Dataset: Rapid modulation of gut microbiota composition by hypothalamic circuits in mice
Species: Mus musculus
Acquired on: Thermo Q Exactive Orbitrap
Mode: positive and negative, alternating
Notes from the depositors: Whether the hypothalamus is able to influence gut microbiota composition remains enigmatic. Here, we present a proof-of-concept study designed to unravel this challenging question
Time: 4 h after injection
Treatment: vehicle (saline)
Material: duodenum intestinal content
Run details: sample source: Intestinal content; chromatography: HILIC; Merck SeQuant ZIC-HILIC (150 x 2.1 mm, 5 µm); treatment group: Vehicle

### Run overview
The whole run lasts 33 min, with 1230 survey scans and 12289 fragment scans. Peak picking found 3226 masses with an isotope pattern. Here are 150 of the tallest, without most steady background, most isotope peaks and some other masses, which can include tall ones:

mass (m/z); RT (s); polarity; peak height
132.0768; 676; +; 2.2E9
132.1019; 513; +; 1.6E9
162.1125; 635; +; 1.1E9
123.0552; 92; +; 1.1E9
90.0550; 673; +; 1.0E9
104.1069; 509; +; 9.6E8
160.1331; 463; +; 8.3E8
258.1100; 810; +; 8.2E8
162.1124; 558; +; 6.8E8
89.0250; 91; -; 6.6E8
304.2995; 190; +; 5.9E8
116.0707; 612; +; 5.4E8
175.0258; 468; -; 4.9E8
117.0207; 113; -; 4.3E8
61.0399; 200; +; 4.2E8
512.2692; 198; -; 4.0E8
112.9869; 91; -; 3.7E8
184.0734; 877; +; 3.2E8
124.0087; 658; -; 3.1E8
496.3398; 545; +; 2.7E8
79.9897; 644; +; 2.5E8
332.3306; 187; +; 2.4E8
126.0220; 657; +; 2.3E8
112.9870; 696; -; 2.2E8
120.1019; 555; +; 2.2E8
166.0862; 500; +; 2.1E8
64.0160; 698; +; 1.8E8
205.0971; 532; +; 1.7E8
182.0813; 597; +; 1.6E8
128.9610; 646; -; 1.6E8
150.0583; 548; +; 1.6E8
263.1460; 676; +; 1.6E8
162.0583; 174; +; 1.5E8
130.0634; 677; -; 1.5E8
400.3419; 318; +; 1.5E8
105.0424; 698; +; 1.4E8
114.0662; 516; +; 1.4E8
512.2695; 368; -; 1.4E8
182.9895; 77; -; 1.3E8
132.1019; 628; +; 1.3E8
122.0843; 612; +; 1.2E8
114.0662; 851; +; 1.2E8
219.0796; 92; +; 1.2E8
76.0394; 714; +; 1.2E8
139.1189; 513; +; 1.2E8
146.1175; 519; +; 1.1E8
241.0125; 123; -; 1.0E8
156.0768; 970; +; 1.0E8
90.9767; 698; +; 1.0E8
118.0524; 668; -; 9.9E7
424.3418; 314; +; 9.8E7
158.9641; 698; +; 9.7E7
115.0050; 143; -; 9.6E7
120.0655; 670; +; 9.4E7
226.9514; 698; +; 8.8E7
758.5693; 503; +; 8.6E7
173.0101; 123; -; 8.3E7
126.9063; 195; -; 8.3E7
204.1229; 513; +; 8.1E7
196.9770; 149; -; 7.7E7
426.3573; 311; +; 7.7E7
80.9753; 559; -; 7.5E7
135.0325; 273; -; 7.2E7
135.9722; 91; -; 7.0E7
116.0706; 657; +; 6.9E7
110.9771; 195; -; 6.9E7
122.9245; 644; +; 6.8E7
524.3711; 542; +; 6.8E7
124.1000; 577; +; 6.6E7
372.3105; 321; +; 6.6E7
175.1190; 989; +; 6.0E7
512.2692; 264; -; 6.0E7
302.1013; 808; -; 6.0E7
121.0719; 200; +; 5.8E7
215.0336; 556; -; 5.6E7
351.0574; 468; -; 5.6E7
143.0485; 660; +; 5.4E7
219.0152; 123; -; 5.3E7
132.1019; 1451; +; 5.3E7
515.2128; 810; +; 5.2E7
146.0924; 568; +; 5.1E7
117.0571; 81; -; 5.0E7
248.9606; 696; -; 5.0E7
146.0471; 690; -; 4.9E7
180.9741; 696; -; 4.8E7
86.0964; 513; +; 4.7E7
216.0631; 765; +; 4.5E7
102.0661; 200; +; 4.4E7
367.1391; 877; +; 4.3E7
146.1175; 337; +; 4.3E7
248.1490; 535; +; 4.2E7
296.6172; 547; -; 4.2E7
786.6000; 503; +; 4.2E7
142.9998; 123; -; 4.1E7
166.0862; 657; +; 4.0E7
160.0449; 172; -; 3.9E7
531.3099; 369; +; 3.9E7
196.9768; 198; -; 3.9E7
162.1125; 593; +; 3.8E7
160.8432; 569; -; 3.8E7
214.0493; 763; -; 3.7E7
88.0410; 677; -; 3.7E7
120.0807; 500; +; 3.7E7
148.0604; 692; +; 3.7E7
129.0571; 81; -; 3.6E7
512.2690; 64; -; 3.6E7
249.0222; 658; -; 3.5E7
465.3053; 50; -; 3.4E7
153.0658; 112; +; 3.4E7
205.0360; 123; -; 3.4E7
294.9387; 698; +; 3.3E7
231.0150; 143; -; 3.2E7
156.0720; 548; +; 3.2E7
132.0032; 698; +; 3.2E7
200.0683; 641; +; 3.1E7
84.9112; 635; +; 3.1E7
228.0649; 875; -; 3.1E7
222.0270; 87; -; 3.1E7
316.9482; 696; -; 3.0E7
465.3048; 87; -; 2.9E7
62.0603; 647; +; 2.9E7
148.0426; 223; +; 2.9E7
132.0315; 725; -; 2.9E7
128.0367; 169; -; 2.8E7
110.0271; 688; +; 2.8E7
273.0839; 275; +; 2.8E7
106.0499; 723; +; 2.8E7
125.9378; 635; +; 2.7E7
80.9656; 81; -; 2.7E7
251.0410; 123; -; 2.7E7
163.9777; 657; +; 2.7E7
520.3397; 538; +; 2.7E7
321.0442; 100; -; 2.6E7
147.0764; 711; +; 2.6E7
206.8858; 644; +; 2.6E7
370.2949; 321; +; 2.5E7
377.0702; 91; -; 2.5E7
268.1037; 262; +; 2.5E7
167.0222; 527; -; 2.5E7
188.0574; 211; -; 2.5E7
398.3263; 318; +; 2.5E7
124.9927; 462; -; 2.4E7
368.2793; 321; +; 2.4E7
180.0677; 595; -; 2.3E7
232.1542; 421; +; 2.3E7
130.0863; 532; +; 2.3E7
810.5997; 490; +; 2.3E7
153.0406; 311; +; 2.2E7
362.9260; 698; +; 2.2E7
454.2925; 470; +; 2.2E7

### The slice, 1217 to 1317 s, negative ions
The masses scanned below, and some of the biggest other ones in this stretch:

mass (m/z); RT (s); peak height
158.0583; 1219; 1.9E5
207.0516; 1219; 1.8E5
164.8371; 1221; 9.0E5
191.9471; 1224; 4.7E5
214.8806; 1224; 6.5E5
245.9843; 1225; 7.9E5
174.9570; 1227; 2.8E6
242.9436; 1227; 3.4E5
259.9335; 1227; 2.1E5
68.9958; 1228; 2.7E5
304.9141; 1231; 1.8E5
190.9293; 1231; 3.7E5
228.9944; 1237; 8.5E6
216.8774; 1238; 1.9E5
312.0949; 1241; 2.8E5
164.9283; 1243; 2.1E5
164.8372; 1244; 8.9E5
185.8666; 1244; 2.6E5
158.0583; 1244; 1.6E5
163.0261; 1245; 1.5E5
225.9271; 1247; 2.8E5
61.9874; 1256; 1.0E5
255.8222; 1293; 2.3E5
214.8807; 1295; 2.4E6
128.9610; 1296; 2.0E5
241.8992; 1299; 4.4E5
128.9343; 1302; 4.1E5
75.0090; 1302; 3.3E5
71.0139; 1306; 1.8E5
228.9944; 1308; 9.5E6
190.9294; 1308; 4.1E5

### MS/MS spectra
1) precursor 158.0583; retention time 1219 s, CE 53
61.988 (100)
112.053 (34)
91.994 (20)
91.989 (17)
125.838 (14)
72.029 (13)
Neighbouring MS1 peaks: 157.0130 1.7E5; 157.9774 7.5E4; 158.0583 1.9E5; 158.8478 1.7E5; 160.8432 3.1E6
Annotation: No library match. Tentative formulas, best first: C3H13NO4P-, score 0.39. Losses from the precursor: CH2O2 to 112.053.

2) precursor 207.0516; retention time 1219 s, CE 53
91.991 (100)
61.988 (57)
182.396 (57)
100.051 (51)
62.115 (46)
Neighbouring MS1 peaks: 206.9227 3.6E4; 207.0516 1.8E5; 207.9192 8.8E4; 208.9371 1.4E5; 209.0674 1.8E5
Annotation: Ion formula probably C7H11O7-. This scan alone may not settle the call. Much of the strong signal is not assigned to this ion.

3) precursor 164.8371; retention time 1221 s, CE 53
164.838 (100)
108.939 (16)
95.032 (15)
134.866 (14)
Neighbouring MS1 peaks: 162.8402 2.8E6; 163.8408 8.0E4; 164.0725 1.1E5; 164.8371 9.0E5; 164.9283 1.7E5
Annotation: Likely inorganic or metal-containing ion. This scan alone may not settle the call. Confidence 0.78.

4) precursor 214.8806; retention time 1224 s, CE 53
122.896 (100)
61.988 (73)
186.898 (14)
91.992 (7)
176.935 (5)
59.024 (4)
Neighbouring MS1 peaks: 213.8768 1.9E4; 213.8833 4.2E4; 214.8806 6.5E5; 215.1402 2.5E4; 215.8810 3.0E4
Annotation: Likely inorganic or metal-containing ion. Confidence 0.80.

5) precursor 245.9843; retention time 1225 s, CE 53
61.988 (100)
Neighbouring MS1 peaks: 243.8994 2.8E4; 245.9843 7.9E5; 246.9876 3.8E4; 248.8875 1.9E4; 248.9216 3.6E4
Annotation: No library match. Tentative formulas, best first: C4H9NO7PS-, score 0.50.

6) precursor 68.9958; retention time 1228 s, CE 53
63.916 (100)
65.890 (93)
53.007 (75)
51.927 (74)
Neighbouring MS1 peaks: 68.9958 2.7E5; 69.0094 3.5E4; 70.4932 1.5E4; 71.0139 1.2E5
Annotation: Likely inorganic or metal-containing ion. Confidence 0.65.

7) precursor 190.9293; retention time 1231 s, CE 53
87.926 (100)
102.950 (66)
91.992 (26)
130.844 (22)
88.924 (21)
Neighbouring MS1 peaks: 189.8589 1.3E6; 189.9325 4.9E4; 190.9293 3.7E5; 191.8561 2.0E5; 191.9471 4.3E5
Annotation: Likely inorganic or metal-containing ion. Confidence 0.65.

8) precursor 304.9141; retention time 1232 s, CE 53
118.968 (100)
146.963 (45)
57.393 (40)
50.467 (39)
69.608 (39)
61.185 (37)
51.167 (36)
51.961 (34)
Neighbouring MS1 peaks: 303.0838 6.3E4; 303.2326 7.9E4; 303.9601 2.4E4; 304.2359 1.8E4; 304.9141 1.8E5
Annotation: Likely inorganic or metal-containing ion. This scan alone may not settle the call. Confidence 0.78.

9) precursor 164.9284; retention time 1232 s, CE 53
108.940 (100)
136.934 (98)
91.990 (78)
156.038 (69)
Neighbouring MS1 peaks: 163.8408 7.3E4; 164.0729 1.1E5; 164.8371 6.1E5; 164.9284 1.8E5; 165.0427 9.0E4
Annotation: Likely inorganic or metal-containing ion. This scan alone may not settle the call. Confidence 0.78. The spectrum may be mixed.

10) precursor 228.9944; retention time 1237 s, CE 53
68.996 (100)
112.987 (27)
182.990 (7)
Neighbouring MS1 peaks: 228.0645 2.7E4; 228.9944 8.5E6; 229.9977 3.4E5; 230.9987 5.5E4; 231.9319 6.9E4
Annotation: Ion formula probably C4H3F6O4-. Confidence 0.84.
Assigned peaks:
  182.990 C3HF6O2- loss of CH2O2
  68.996 CF3-

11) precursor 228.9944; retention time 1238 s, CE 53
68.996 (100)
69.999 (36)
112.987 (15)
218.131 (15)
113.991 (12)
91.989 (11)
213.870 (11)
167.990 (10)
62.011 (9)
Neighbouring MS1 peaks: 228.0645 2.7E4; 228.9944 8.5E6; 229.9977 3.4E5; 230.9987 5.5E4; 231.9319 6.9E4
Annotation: Ion formula probably C4H3F6O4-. This scan alone may not settle the call.

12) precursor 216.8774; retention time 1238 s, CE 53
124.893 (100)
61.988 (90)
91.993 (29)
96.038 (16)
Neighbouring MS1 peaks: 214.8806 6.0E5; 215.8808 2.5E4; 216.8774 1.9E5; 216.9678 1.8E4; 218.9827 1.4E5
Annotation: Likely inorganic or metal-containing ion. Confidence 0.80.

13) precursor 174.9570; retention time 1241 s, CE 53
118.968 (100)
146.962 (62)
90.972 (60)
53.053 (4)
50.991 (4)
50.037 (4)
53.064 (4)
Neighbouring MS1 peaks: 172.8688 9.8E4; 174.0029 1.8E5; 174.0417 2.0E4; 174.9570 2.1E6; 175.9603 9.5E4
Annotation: Probably not a sample metabolite as such: calcium adduct ion, CaC3H3O6-. Confidence 0.89.

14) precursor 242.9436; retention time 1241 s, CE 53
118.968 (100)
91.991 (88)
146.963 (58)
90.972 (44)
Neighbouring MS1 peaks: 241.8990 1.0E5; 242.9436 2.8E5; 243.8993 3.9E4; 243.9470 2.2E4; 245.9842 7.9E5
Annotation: Likely inorganic or metal-containing ion. Confidence 0.80.

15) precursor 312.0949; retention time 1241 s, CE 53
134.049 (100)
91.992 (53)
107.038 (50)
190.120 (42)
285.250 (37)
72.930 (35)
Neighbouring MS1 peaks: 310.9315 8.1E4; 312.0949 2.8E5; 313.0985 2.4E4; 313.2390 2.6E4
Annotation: Ion formula probably C11H14N5O6-. This scan alone may not settle the call.

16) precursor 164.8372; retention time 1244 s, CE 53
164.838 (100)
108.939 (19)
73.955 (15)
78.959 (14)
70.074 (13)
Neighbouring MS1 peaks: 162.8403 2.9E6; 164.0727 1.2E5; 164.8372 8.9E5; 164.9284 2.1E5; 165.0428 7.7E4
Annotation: Likely inorganic or metal-containing ion. Confidence 0.65.

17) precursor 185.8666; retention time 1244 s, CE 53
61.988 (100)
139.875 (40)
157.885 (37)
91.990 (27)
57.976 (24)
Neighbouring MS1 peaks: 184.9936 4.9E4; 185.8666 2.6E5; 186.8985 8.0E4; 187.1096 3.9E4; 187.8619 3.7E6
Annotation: Likely inorganic or metal-containing ion. This scan alone may not settle the call. Confidence 0.78.

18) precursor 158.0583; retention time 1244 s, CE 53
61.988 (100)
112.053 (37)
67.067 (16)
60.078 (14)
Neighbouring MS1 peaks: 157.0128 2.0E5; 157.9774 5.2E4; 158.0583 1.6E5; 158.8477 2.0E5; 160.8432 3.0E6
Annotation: Ion formula probably C3H13NO4P-. This scan alone may not settle the call.

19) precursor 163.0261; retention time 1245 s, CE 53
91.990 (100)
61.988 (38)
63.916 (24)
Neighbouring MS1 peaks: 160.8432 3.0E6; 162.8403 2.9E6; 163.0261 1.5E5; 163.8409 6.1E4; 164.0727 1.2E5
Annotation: Ion formula probably C6H3N4O2-. Confidence 0.90. The spectrum may be mixed.

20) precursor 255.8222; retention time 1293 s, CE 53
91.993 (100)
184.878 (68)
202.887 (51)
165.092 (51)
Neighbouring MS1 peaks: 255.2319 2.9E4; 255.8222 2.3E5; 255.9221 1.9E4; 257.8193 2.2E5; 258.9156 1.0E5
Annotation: Likely inorganic or metal-containing ion. This scan alone may not settle the call. Confidence 0.78.

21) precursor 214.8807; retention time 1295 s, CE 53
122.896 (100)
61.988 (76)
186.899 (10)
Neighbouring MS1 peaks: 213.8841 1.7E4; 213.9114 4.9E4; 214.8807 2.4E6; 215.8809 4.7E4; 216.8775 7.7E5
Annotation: Likely inorganic or metal-containing ion. Confidence 0.80.

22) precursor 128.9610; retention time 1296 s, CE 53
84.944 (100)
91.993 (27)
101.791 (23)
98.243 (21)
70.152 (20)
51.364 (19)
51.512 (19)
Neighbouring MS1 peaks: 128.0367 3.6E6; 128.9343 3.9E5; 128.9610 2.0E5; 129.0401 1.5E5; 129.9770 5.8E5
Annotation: Likely inorganic or metal-containing ion. This scan alone may not settle the call. Confidence 0.78. The spectrum may be mixed.

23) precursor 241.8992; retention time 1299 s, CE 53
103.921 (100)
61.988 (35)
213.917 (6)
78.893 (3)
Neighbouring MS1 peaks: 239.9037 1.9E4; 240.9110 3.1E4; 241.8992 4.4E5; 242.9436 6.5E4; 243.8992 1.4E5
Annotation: Likely inorganic or metal-containing ion. Confidence 0.80.

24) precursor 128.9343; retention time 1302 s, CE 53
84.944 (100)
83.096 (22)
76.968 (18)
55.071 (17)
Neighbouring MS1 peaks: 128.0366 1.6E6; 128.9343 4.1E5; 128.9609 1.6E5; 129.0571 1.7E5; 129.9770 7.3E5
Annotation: Likely inorganic or metal-containing ion. Confidence 0.65. The spectrum may be mixed.

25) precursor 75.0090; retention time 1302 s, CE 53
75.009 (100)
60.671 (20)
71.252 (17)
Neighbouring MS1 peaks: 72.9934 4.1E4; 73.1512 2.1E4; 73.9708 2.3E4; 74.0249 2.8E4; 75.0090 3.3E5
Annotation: Composition C2H3O3-; not identified further. This scan alone may not settle the call.

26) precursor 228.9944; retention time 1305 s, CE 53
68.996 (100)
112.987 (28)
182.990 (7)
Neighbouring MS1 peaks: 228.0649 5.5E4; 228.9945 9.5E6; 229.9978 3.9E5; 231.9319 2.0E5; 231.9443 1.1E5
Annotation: Ion formula probably C4H3F6O4-. Confidence 0.84.
Assigned peaks:
  182.990 C3HF6O2- loss of CH2O2
  68.996 CF3-

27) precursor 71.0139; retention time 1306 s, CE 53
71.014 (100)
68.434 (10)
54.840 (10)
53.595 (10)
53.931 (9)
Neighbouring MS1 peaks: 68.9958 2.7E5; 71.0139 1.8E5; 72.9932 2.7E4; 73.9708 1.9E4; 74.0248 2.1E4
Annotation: Composition C3H3O2-; not identified further. This scan alone may not settle the call.

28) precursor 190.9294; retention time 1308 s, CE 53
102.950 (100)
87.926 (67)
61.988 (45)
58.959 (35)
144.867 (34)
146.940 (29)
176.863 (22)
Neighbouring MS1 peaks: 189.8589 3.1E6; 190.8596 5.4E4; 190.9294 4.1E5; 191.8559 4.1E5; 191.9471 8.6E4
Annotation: Likely inorganic or metal-containing ion. Confidence 0.80.

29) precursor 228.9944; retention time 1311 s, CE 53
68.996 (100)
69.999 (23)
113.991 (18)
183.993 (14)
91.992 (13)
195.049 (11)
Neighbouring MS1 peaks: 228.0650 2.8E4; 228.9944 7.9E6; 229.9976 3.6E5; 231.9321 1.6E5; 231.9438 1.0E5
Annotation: Ion formula probably C4H3F6O4-. This scan alone may not settle the call. Confidence 0.82.
Assigned peaks:
  68.996 CF3-

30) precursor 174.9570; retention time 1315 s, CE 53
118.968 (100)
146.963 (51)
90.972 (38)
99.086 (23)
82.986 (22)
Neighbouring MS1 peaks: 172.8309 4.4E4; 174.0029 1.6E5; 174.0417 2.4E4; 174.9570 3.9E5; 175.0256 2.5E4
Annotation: Likely inorganic or metal-containing ion. Confidence 0.65.

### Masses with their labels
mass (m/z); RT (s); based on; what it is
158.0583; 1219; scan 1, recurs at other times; unassigned (perhaps background, or a peak's tail)
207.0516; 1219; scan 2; tentatively C7H11O7- (the spectrum may be mixed)
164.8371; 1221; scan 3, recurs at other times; probably an inorganic or metal-containing ion (perhaps background, or a peak's tail)
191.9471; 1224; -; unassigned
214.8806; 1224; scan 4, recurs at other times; probably an inorganic or metal-containing ion (perhaps background, or a peak's tail)
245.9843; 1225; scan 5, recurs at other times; unassigned (perhaps background, or a peak's tail)
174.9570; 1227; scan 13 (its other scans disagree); probably a calcium adduct ion
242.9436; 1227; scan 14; probably an inorganic or metal-containing ion
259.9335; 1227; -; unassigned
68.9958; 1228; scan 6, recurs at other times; probably an inorganic or metal-containing ion (perhaps background, or a peak's tail)
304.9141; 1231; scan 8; probably an inorganic or metal-containing ion
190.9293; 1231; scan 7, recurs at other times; probably an inorganic or metal-containing ion (perhaps background, or a peak's tail)
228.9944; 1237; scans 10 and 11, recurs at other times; tentatively C4H3F6O4- (perhaps background, or a peak's tail)
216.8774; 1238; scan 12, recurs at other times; probably an inorganic or metal-containing ion (perhaps background, or a peak's tail)
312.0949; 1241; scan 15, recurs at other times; tentatively C11H14N5O6- (perhaps background, or a peak's tail)
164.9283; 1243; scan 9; probably an inorganic or metal-containing ion
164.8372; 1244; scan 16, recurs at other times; probably an inorganic or metal-containing ion (perhaps background, or a peak's tail)
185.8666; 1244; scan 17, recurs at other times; probably an inorganic or metal-containing ion (perhaps background, or a peak's tail)
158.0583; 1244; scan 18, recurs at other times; tentatively C3H13NO4P- (perhaps background, or a peak's tail)
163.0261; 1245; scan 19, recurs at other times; tentatively C6H3N4O2- (the spectrum may be mixed) (perhaps background, or a peak's tail)
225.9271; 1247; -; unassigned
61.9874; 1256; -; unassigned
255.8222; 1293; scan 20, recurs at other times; probably an inorganic or metal-containing ion (perhaps background, or a peak's tail)
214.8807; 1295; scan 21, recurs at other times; probably an inorganic or metal-containing ion (perhaps background, or a peak's tail)
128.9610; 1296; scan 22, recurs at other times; probably an inorganic or metal-containing ion (perhaps background, or a peak's tail)
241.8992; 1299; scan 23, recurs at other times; probably an inorganic or metal-containing ion (perhaps background, or a peak's tail)
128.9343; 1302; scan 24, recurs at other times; probably an inorganic or metal-containing ion (perhaps background, or a peak's tail)
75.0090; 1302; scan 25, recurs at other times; probably C2H3O3- (perhaps background, or a peak's tail)
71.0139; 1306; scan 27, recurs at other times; probably C3H3O2- (perhaps background, or a peak's tail)
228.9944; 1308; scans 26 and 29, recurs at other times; tentatively C4H3F6O4- (perhaps background, or a peak's tail)
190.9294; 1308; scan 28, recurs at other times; probably an inorganic or metal-containing ion (perhaps background, or a peak's tail)